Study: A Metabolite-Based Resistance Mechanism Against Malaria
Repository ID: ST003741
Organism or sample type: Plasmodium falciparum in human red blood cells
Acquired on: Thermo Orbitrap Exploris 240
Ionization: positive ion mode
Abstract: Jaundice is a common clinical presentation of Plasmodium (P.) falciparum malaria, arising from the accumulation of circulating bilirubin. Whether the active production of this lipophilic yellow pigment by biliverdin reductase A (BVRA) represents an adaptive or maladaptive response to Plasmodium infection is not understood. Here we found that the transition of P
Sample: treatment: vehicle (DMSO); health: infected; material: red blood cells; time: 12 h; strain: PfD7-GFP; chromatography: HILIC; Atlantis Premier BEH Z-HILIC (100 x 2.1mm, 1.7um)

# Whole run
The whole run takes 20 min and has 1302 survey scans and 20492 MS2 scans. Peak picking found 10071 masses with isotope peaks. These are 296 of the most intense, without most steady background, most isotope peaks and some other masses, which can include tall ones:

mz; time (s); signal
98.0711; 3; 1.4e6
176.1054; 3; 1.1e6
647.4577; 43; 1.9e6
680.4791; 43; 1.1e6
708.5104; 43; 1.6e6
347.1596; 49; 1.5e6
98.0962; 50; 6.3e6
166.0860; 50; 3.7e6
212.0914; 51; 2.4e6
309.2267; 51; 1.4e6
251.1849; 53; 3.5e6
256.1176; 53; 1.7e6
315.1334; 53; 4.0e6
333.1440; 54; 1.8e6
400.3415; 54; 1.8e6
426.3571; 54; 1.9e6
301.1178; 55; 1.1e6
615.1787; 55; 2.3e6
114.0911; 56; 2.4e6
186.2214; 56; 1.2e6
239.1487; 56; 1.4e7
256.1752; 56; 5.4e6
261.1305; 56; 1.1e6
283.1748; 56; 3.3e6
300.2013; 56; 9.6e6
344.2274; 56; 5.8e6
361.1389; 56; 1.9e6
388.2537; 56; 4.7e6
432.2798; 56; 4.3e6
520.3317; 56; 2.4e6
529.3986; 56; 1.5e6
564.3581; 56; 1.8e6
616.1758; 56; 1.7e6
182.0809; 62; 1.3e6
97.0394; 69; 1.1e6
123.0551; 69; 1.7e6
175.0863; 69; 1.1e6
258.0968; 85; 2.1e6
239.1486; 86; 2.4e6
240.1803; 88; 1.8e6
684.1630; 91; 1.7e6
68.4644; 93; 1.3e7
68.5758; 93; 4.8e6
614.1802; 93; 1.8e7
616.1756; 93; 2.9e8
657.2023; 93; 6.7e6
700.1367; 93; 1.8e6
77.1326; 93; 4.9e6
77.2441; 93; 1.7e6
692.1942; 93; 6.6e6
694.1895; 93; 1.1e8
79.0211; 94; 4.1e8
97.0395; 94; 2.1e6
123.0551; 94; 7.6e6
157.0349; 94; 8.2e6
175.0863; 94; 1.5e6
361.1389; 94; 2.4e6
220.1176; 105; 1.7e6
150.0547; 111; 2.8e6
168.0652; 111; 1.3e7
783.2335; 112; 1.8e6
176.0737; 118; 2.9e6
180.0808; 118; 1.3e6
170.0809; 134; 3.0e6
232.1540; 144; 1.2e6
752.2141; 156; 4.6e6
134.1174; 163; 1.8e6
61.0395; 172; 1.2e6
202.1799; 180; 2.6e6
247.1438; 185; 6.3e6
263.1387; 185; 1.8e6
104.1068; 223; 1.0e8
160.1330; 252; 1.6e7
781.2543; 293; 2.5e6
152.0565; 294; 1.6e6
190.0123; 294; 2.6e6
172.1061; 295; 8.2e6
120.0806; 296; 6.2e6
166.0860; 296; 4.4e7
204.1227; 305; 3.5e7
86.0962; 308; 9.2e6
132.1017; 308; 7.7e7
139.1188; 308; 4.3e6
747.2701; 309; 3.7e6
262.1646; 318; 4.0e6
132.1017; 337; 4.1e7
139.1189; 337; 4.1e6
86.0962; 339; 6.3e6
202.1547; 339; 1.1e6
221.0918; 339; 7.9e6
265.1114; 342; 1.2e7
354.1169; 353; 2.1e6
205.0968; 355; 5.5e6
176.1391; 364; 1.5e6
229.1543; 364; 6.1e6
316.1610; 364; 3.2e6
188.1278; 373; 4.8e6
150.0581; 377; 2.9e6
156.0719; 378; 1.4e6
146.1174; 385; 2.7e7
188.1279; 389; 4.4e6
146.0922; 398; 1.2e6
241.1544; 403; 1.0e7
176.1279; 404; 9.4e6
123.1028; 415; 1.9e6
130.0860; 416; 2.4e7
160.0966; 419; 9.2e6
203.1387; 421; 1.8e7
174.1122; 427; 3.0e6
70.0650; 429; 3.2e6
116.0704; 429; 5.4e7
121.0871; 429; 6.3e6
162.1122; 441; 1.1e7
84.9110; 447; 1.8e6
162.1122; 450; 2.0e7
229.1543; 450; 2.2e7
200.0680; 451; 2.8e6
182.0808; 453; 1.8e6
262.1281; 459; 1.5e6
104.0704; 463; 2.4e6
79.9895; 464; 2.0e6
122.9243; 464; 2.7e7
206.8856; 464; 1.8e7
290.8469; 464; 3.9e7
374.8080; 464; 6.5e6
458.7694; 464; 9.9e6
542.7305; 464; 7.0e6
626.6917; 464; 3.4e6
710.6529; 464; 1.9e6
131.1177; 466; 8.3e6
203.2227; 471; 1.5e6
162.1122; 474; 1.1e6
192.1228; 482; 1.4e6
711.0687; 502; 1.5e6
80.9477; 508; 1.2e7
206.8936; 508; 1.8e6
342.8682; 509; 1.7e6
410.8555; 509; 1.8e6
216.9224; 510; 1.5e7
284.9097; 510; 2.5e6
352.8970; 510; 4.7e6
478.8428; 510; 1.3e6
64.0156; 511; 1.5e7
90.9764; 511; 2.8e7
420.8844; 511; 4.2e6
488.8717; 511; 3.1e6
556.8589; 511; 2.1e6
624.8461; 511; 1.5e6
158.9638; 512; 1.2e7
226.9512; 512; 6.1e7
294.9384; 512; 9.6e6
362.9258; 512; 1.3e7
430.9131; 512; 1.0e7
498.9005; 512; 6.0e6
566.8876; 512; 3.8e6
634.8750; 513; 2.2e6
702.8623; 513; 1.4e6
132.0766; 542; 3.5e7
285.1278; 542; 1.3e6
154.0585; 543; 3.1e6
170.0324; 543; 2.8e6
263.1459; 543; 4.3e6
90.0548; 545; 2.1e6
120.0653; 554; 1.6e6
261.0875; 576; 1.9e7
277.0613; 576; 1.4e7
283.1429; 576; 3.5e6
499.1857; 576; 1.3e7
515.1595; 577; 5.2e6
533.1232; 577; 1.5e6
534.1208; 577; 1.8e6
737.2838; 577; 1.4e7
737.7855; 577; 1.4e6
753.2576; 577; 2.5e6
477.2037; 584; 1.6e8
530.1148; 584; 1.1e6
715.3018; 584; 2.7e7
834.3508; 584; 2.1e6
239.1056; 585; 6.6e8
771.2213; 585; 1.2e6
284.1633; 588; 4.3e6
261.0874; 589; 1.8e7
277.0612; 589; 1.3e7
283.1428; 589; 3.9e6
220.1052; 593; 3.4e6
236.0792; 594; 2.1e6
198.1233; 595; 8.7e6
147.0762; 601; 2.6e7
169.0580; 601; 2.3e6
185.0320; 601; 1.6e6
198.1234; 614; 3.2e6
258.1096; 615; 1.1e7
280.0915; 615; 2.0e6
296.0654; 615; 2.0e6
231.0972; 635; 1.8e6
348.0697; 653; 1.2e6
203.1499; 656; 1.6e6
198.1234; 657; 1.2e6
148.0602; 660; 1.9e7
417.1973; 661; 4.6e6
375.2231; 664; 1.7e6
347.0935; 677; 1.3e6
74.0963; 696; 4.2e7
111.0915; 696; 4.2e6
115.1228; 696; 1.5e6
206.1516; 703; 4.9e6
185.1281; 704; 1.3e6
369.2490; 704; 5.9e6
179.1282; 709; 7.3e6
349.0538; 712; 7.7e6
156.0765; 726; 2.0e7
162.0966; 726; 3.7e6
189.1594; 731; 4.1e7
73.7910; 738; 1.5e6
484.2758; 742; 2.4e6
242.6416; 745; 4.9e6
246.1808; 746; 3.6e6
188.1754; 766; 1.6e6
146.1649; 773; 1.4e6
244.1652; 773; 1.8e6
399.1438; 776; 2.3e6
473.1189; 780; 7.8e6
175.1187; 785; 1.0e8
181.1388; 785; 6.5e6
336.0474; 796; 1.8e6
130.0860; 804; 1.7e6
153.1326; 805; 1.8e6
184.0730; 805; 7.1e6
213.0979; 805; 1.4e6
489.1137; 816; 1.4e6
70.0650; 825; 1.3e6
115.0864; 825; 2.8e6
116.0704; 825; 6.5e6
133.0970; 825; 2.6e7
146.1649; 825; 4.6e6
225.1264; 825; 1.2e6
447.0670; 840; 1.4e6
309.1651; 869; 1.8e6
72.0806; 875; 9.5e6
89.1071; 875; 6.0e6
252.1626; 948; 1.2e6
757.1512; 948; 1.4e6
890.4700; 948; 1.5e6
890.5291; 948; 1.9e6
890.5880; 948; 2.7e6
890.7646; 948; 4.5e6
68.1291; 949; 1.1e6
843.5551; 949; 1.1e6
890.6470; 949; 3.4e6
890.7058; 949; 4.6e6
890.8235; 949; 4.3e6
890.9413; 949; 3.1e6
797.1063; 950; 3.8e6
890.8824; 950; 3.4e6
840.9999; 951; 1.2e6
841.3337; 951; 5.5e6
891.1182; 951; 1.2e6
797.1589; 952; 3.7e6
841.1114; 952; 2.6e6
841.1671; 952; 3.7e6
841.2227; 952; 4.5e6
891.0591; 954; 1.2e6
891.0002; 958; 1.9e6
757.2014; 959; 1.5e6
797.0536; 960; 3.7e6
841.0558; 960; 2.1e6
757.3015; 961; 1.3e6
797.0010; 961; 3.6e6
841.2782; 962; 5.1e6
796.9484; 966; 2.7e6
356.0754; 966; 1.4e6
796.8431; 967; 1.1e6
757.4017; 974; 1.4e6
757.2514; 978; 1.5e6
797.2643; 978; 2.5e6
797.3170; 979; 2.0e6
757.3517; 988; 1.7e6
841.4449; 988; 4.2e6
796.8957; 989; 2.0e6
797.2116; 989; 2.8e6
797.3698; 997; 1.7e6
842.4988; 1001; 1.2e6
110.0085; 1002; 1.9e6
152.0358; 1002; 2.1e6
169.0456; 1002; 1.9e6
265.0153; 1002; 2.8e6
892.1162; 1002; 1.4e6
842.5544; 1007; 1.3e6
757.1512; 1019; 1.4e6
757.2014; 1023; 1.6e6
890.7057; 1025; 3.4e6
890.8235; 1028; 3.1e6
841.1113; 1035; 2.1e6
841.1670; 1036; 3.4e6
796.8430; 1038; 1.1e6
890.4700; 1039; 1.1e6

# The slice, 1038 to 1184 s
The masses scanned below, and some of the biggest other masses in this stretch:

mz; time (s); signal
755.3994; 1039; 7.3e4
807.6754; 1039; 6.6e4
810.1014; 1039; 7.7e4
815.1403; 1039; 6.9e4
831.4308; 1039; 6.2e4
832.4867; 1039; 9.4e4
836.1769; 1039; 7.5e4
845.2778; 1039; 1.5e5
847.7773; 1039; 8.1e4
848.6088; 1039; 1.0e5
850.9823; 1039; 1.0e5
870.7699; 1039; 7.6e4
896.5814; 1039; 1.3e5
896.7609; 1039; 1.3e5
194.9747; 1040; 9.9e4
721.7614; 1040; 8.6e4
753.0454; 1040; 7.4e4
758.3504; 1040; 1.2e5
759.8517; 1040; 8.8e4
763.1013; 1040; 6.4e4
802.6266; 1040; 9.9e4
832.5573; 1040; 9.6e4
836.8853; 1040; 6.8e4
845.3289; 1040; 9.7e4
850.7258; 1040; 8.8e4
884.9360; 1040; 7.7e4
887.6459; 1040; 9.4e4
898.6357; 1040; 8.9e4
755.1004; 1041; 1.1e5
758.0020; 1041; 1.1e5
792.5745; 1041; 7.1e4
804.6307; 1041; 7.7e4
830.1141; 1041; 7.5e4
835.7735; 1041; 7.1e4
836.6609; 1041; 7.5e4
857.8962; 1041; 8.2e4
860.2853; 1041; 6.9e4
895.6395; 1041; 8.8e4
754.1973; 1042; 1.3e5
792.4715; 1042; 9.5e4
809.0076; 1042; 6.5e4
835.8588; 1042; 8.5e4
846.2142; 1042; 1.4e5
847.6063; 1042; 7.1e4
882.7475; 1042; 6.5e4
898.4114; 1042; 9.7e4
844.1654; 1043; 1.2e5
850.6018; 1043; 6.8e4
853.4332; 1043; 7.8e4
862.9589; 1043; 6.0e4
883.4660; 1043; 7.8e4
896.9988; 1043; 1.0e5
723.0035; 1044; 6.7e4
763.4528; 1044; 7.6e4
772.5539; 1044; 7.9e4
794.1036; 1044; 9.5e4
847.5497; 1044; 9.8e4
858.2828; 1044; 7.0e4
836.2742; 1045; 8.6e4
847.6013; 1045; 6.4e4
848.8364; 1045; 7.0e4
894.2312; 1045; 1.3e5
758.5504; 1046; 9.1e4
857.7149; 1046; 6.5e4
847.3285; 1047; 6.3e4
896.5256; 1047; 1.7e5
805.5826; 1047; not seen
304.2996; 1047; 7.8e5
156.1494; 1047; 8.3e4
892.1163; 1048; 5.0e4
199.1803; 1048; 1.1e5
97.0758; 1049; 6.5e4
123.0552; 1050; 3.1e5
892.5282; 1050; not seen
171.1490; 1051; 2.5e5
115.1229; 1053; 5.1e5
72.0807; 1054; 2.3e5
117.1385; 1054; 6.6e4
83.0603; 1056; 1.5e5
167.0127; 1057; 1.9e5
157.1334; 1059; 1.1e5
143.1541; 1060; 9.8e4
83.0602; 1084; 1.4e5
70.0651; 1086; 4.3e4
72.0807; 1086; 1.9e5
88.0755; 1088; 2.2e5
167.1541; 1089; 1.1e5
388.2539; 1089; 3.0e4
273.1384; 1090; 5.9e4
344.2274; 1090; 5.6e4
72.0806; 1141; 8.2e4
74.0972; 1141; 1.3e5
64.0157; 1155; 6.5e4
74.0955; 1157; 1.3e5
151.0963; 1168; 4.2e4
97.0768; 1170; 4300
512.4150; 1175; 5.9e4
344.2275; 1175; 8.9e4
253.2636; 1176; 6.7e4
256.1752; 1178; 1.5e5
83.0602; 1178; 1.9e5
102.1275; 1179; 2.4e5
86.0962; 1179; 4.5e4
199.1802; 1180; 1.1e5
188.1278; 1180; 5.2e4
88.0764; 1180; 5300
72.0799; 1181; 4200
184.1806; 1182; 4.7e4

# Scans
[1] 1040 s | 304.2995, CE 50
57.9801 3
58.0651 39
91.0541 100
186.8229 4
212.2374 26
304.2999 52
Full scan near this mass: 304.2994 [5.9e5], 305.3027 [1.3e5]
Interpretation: Composition C21H38N+; not identified further. Estimated probability 1.00.

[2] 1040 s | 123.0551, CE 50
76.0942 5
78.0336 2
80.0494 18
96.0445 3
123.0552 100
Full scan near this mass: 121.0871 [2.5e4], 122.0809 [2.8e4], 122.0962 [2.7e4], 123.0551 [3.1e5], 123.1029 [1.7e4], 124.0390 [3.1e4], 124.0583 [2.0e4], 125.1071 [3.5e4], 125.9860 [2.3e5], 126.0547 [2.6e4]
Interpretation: Likely formula C6H6N2O ([M+H]+, ion C6H7N2O+). Estimated probability 0.90.
Possible structures for C6H6N2O [M+H]+ (probability): Nicotinamide, NC(=O)c1cccnc1 (0.48); Isonicotinamide, NC(=O)c1ccncc1 (0.16); something else (0.36)

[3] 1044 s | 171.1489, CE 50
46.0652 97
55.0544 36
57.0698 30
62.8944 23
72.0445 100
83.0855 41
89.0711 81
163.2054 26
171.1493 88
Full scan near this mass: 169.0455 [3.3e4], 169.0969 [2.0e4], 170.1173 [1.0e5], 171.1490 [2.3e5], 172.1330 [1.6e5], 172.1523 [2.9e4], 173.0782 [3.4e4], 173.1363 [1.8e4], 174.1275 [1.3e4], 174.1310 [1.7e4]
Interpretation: 3-Cyclohexyl-1,1-dimethylurea, CN(C)C(=O)NC1CCCCC1; C9H18N2O, [M+H]+. No standard was run. Estimated probability 0.91.
Possible structures for C9H18N2O [M+H]+ (probability): 3-Cyclohexyl-1,1-dimethylurea, CN(C)C(=O)NC1CCCCC1 (0.91); something else (0.09)

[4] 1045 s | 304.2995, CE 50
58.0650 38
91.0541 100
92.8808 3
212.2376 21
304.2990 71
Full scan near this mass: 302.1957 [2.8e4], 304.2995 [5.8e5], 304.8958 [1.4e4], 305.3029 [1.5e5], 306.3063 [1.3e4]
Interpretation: Benzododecinium, CCCCCCCCCCCC[N+](C)(C)Cc1ccccc1 or a close isomer (C21H38N, [M]+). Estimated probability 0.97. Likely class: Benzene and substituted derivatives.

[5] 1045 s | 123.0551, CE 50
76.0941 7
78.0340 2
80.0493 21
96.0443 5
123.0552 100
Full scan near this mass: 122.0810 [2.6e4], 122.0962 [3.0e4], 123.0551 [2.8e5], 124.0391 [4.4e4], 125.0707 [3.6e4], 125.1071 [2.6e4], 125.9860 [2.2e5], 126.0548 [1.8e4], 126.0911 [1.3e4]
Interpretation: Likely formula C6H6N2O ([M+H]+, ion C6H7N2O+). Estimated probability 0.93.
Possible structures for C6H6N2O [M+H]+ (probability): Nicotinamide, NC(=O)c1cccnc1 (0.49); Isonicotinamide, NC(=O)c1ccncc1 (0.16); something else (0.35)

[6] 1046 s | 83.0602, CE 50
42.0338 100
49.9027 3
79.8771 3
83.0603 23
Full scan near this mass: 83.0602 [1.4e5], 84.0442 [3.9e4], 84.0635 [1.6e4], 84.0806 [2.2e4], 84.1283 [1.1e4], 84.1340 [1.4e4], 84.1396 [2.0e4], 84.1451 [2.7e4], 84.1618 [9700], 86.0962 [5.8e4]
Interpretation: Composition C4H7N2+; not identified further. Estimated probability 1.00.

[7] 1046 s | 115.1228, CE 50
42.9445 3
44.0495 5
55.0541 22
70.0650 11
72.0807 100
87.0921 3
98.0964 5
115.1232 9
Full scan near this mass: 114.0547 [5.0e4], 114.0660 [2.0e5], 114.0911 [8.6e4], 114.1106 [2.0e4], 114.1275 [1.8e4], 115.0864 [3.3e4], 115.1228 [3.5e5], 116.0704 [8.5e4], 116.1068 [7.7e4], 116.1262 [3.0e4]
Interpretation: Likely formula C6H14N2 ([M+H]+, ion C6H15N2+). Estimated probability 0.74.
Possible structures for C6H14N2 [M+H]+ (probability): 2,4,5-trimethylimidazolidine, CC1NC(C)C(C)N1 (0.05); 2-methyl-1,3-diazepane, CC1NCCCCN1 (0.04); N'-ethenylbutane-1,4-diamine, C=CNCCCCN (0.04); 2-(aziridin-1-yl)-2-methylpropan-1-amine, CC(C)(CN)N1CC1 (0.03); something else (0.84)

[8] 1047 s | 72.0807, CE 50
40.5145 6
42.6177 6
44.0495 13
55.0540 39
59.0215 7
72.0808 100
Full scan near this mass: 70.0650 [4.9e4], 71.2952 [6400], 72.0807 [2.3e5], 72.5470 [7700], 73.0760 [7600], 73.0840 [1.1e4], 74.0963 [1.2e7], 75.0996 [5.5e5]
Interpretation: Mass differences fit NH3 to 55.0540, C2H4 to 44.0495. Likely formula C4H9N ([M+H]+, ion C4H10N+). Estimated probability 0.84.
Possible structures for C4H9N [M+H]+ (probability): Pyrrolidine, C1CCNC1 (0.18); N-methylprop-1-en-2-amine, C=C(C)NC (0.04); something else (0.78)

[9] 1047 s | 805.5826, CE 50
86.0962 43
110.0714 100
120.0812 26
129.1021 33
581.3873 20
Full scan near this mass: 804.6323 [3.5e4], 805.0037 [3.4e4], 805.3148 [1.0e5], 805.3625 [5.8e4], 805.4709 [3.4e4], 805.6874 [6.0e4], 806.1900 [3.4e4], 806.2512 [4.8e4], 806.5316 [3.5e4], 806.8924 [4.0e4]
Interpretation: Small ions: 129.1021 C6H13N2O+, 110.0714 C5H8N3+, 86.0962 C5H12N+. Possible markers: 110.0714 (histidine immonium), 86.0962 (leucine or isoleucine immonium).

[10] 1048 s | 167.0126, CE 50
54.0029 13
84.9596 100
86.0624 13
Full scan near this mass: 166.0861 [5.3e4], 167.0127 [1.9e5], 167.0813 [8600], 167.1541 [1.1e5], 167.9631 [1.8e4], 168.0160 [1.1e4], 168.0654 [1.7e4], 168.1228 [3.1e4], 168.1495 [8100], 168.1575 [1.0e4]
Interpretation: Reads as inorganic or metal-containing ion. This scan alone may not settle the call. Estimated probability 0.78.

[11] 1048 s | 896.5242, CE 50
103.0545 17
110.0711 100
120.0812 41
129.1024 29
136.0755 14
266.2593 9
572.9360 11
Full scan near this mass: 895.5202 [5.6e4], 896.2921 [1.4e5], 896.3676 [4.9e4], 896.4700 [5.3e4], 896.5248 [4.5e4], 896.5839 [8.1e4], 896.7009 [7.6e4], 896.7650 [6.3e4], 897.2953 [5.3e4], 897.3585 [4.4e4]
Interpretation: Small ions: 136.0755 C8H10NO+, 129.1024 C6H13N2O+, 110.0711 C5H8N3+, 103.0545 C8H7+. Possible markers: 110.0711 (histidine immonium). The spectrum may be mixed.

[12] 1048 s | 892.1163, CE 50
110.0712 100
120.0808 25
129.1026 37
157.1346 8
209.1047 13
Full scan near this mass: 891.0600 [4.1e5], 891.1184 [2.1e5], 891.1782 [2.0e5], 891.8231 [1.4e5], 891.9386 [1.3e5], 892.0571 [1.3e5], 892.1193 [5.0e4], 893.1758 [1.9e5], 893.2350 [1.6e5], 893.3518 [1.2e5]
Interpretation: Small ions: 129.1026 C6H13N2O+, 120.0808 C8H10N+, 110.0712 C5H8N3+. Possible markers: 120.0808 (phenylalanine immonium), 110.0712 (histidine immonium). The spectrum may be mixed.

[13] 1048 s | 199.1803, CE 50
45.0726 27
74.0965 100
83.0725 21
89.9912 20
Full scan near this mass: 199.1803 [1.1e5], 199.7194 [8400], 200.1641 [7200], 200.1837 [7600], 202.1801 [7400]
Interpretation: Ion formula probably C11H23N2O+. Estimated probability 0.52.
Possible structures for C11H22N2O [M+H]+ (probability): 1-butyl-3-cyclohexylurea, CCCCNC(=O)NC1CCCCC1 (0.15); something else (0.85)

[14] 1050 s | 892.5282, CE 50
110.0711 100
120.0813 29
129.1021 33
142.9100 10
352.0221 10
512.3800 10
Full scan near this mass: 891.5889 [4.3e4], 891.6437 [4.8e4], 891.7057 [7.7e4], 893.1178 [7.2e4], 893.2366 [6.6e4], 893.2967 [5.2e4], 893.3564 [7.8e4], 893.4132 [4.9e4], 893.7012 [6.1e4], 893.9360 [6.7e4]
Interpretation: Small ions: 129.1021 C6H13N2O+, 110.0711 C5H8N3+. Possible markers: 110.0711 (histidine immonium).

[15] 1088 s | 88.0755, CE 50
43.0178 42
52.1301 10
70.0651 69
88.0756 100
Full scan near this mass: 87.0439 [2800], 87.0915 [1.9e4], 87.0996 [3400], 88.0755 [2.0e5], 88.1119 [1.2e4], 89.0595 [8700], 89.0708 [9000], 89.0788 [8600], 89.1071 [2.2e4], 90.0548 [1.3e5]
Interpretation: Mass differences fit H2O to 70.0651, C2H7N to 43.0178. Likely formula C4H9NO ([M+H]+, ion C4H10NO+). Estimated probability 0.88.
Possible structures for C4H9NO [M+H]+ (probability): Dimethylacetamide, CC(=O)N(C)C (0.24); 3-aminobutan-2-one, CC(=O)C(C)N (0.07); pyrrolidin-3-ol, OC1CCNC1 (0.04); 2-(1-Aziridinyl)ethanol, OCCN1CC1 (0.03); something else (0.62)

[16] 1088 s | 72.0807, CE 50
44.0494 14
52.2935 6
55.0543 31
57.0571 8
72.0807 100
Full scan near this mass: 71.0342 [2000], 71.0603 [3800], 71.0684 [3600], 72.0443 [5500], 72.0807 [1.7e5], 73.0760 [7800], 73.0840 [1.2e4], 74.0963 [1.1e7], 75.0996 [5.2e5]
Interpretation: Mass differences fit NH3 to 55.0543, C2H4 to 44.0494. Likely formula C4H9N ([M+H]+, ion C4H10N+). Estimated probability 0.90.
Possible structures (probability): Pyrrolidine, C1CCNC1 as [M+H]+ (0.12); 1-amino-2-methylpropan-2-ol, CC(C)(O)CN as [M+H-H2O]+ (0.05); something else (0.83)

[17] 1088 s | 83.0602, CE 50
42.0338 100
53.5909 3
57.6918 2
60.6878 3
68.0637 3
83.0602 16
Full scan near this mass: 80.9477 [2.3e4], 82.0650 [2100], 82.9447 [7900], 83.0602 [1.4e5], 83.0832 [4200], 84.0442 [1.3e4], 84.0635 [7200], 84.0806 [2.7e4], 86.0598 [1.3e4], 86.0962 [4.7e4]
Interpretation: Composition C4H7N2+; not identified further. This scan alone may not settle the call. Estimated probability 0.98.

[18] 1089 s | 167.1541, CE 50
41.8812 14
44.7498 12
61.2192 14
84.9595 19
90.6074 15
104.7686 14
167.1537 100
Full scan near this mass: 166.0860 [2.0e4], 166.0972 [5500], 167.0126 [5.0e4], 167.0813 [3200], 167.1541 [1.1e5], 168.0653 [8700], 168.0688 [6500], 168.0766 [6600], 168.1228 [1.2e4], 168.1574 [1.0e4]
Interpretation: Ion formula probably C10H19N2+. This scan alone may not settle the call.

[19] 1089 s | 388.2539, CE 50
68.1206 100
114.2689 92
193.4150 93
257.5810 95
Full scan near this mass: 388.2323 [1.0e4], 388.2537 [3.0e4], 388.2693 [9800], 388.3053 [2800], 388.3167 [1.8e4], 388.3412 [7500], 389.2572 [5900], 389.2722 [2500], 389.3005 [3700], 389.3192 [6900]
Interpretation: Ion formula probably C16H38NO9+. This scan alone may not settle the call. Some main peaks are unassigned, so the spectrum may be mixed. The spectrum may be mixed.

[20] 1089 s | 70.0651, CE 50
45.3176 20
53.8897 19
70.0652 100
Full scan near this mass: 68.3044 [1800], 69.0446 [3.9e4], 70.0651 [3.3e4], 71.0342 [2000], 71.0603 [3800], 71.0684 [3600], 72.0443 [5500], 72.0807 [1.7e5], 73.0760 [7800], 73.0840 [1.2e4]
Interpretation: Composition C4H8N+; not identified further. May be an in-source fragment.

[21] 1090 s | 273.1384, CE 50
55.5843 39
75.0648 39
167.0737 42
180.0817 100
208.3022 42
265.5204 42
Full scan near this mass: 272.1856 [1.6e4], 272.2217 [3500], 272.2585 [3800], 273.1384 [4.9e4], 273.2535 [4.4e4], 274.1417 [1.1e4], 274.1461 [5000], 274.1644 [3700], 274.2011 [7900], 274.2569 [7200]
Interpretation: Composition C19H17N2+; not identified further. This scan alone may not settle the call. Some main peaks are unassigned, so the spectrum may be mixed.

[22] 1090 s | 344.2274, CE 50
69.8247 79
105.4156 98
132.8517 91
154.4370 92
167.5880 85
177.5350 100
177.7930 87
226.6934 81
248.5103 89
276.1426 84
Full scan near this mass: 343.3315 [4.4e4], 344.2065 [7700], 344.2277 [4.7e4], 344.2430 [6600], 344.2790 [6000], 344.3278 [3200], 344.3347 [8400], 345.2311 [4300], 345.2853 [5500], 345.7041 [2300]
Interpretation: Ion formula probably C14H34NO8+. This scan alone may not settle the call. Some main peaks are unassigned, so the spectrum may be mixed.

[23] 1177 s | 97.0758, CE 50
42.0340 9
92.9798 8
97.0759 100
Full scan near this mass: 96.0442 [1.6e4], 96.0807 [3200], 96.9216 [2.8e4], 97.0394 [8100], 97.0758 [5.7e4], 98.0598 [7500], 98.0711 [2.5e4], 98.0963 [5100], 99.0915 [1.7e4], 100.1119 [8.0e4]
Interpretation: Likely formula C5H8N2 ([M+H]+, ion C5H9N2+). This scan alone may not settle the call. Estimated probability 0.73.
Possible structures for C5H8N2 [M+H]+ (probability): 1,2-Dimethylimidazole, Cc1nccn1C (0.14); 1,4-diazabicyclo[4.1.0]hept-4-ene, C1=NCCN2CC12 (0.03); something else (0.83)

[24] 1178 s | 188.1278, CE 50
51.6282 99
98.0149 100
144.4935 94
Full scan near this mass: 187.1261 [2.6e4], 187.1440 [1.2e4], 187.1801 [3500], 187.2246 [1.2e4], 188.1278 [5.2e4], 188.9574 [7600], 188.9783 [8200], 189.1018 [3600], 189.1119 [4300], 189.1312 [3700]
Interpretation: Ion formula probably C9H18NO3+. This scan alone may not settle the call. Some main peaks are unassigned, so the spectrum may be mixed.

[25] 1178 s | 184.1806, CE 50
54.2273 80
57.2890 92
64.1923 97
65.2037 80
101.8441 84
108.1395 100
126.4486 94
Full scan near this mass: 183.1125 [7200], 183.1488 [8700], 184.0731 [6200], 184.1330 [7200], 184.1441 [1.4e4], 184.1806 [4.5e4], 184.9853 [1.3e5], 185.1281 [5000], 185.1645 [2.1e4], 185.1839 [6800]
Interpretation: Composition C10H22N3+; not identified further. This scan alone may not settle the call. Some main peaks are unassigned, so the spectrum may be mixed.

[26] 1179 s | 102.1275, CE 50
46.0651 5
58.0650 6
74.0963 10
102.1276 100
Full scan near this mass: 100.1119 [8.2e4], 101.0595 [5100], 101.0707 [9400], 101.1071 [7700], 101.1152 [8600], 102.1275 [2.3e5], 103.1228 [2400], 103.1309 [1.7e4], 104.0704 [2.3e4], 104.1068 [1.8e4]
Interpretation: Mass differences fit C2H4 to 74.0963, C4H8 to 46.0651. [M+H]+ of C6H15N, probably Triethylamine, CCN(CC)CC. Estimated probability 0.71.
Possible structures for C6H15N [M+H]+ (probability): Triethylamine, CCN(CC)CC (0.71); something else (0.29)

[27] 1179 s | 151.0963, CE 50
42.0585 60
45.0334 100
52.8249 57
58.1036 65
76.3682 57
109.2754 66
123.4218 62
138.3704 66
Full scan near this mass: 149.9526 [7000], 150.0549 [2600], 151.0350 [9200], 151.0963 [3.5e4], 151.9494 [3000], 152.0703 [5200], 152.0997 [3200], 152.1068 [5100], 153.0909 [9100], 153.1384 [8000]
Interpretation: Composition C6H15O4+; not identified further. This scan alone may not settle the call. Some main peaks are unassigned, so the spectrum may be mixed.

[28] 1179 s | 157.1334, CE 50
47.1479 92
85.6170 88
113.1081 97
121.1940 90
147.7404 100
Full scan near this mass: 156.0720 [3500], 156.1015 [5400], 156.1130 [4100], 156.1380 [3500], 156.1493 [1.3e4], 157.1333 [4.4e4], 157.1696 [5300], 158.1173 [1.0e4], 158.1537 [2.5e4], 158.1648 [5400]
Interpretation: Composition C8H17N2O+; not identified further. This scan alone may not settle the call. Some main peaks are unassigned, so the spectrum may be mixed.

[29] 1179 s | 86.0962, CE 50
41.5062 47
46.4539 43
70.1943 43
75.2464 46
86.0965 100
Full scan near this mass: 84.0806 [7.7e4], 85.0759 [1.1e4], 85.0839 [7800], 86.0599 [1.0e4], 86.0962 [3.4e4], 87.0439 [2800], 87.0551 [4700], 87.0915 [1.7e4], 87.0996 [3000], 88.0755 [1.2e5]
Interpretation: Composition C5H12N+; not identified further. This scan alone may not settle the call. Some main peaks are unassigned, so the spectrum may be mixed.

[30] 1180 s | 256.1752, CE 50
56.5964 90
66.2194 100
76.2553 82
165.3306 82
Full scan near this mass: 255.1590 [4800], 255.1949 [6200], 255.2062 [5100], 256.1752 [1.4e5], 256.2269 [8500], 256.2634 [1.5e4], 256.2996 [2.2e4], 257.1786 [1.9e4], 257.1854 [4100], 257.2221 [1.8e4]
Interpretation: Composition C10H26NO6+; not identified further. Another ion of the same compound would help confirm this. Some main peaks are unassigned, so the spectrum may be mixed.

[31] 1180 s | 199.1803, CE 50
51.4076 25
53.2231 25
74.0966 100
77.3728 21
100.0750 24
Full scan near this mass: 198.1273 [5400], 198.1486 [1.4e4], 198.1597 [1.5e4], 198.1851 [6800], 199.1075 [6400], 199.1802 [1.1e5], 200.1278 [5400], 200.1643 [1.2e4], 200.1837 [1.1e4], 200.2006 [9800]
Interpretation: Likely formula C11H22N2O ([M+H]+, ion C11H23N2O+). Estimated probability 0.89.
Possible structures for C11H22N2O [M+H]+ (probability): 3-cyclohexyl-1,1-diethylurea, CCN(CC)C(=O)NC1CCCCC1 (0.22); something else (0.78)

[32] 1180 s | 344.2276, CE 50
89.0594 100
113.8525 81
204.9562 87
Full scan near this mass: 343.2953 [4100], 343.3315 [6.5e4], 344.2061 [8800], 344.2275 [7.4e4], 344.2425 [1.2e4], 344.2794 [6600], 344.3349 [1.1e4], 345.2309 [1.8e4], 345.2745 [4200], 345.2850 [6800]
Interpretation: [M+NH4]+ of C14H30O8, probably heptaethylene glycol, OCCOCCOCCOCCOCCOCCOCCO. Some main peaks are unassigned, so the spectrum may be mixed.

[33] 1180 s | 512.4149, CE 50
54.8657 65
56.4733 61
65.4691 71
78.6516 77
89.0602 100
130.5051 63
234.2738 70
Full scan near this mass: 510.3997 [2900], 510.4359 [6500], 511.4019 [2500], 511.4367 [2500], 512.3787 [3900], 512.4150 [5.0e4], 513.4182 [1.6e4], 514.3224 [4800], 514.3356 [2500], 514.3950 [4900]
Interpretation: Composition C26H58NO8+; not identified further. This scan alone may not settle the call. Some main peaks are unassigned, so the spectrum may be mixed.

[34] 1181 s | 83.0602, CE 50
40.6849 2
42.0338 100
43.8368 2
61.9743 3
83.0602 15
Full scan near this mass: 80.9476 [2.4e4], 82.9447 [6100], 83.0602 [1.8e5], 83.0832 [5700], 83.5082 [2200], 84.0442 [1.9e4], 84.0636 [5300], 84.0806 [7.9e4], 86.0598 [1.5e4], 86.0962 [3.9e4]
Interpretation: Composition C4H7N2+; not identified further. This scan alone may not settle the call. Estimated probability 0.97.

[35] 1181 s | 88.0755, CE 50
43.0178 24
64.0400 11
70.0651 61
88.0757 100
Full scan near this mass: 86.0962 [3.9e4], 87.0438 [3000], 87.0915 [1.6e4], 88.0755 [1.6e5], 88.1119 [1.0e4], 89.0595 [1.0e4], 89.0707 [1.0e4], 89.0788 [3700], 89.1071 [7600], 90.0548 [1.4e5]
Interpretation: Mass differences fit H2O to 70.0651, C2H7N to 43.0178. Likely formula C4H9NO ([M+H]+, ion C4H10NO+). Estimated probability 0.82.
Possible structures for C4H9NO [M+H]+ (probability): 3-aminobut-3-en-2-ol, C=C(N)C(C)O (0.10); 2-(1-Aziridinyl)ethanol, OCCN1CC1 (0.05); (1-methylaziridin-2-yl)methanol, CN1CC1CO (0.03); something else (0.82)

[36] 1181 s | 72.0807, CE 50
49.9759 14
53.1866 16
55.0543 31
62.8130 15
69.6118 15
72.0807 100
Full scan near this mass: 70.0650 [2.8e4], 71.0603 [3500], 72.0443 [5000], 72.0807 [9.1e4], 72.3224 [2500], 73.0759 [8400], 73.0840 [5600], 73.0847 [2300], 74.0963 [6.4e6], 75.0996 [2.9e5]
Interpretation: Mass differences fit NH3 to 55.0543. Composition C4H10N+; not identified further. This scan alone may not settle the call.

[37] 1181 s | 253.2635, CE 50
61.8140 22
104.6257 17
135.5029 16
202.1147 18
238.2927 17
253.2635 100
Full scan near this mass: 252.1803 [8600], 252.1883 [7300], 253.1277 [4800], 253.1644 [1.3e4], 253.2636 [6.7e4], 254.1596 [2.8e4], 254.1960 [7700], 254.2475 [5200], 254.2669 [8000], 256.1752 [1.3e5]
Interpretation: Ion formula probably C16H33N2+. This scan alone may not settle the call.

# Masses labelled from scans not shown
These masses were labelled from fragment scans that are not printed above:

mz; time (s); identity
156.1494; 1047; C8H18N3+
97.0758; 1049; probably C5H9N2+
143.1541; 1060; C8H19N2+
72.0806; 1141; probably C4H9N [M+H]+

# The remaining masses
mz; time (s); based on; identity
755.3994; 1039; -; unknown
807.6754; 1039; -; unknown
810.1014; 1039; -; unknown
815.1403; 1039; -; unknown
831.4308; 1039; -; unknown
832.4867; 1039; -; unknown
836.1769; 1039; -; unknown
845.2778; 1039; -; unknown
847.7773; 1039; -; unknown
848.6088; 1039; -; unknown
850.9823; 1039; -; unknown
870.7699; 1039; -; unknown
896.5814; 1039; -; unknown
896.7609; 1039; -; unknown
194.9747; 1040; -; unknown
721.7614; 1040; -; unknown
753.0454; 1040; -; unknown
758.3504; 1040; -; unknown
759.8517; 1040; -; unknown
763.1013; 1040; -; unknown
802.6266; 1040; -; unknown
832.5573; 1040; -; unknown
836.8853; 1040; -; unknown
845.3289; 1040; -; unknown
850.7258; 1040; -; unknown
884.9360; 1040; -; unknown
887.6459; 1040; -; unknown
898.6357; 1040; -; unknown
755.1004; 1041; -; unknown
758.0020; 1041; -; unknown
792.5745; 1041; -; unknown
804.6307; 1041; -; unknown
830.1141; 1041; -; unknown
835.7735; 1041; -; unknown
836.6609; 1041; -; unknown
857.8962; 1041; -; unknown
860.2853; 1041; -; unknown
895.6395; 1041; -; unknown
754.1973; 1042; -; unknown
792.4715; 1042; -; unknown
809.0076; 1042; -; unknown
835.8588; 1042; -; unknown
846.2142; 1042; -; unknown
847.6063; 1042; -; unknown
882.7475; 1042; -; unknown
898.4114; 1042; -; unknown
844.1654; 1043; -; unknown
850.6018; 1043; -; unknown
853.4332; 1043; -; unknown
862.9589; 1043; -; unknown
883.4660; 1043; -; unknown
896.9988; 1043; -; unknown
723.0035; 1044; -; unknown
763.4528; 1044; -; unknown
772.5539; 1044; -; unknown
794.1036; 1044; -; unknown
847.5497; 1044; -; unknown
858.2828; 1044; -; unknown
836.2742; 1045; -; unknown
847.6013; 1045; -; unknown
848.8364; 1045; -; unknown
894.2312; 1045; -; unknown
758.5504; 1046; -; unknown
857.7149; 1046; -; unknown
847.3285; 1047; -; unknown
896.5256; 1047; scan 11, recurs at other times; unknown (perhaps background, or a peak's tail)
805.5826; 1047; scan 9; unknown
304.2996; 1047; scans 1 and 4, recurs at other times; Benzododecinium or an isomer, C21H38N [M]+, usually a lab contaminant (perhaps background, or a peak's tail)
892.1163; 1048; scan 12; unknown
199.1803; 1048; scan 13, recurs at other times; tentatively C11H23N2O+ (perhaps background, or a peak's tail)
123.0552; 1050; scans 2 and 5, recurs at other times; probably C6H6N2O [M+H]+ (perhaps background, or a peak's tail)
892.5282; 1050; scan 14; unknown
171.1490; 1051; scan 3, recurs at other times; 3-Cyclohexyl-1,1-dimethylurea, C9H18N2O [M+H]+ (perhaps background, or a peak's tail)
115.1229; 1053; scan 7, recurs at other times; probably C6H14N2 [M+H]+ (perhaps background, or a peak's tail)
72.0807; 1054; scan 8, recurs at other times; probably C4H9N [M+H]+ (perhaps background, or a peak's tail)
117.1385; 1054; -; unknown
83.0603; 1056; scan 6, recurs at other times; C4H7N2+ (perhaps background, or a peak's tail)
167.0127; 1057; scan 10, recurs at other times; probably an inorganic or metal-containing ion (perhaps background, or a peak's tail)
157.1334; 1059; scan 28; probably C8H17N2O+ (the spectrum may be mixed)
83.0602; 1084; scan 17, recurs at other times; probably C4H7N2+ (perhaps background, or a peak's tail)
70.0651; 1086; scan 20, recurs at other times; probably C4H8N+ (perhaps background, or a peak's tail)
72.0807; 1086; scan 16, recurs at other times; probably C4H9N [M+H]+ (perhaps background, or a peak's tail)
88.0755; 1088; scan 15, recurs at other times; probably C4H9NO [M+H]+ (perhaps background, or a peak's tail)
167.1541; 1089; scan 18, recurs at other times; tentatively C10H19N2+ (perhaps background, or a peak's tail)
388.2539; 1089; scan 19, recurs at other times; tentatively C16H38NO9+ (the spectrum may be mixed) (perhaps background, or a peak's tail)
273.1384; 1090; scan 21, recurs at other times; probably C19H17N2+ (the spectrum may be mixed) (perhaps background, or a peak's tail)
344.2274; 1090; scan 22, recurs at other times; tentatively C14H34NO8+ (the spectrum may be mixed) (perhaps background, or a peak's tail)
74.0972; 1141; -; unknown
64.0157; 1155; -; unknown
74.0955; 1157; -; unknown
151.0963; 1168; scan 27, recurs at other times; probably C6H15O4+ (the spectrum may be mixed) (perhaps background, or a peak's tail)
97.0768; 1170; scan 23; probably C5H8N2 [M+H]+
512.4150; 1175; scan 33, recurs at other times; probably C26H58NO8+ (the spectrum may be mixed) (perhaps background, or a peak's tail)
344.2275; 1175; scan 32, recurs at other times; likely heptaethylene glycol, C14H30O8 [M+NH4]+ (the spectrum may be mixed), usually a lab contaminant (perhaps background, or a peak's tail)
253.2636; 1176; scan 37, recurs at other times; tentatively C16H33N2+ (perhaps background, or a peak's tail)
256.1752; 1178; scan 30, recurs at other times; probably C10H26NO6+ (the spectrum may be mixed) (perhaps background, or a peak's tail)
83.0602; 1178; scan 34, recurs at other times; probably C4H7N2+ (perhaps background, or a peak's tail)
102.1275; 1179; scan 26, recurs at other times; likely Triethylamine, C6H15N [M+H]+, usually a lab contaminant (perhaps background, or a peak's tail)
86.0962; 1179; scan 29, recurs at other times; probably C5H12N+ (the spectrum may be mixed) (perhaps background, or a peak's tail)
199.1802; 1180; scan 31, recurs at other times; probably C11H22N2O [M+H]+ (perhaps background, or a peak's tail)
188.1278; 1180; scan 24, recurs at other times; tentatively C9H18NO3+ (the spectrum may be mixed) (perhaps background, or a peak's tail)
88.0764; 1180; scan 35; probably C4H9NO [M+H]+
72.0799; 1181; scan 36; probably C4H10N+
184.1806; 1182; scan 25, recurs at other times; probably C10H22N3+ (the spectrum may be mixed) (perhaps background, or a peak's tail)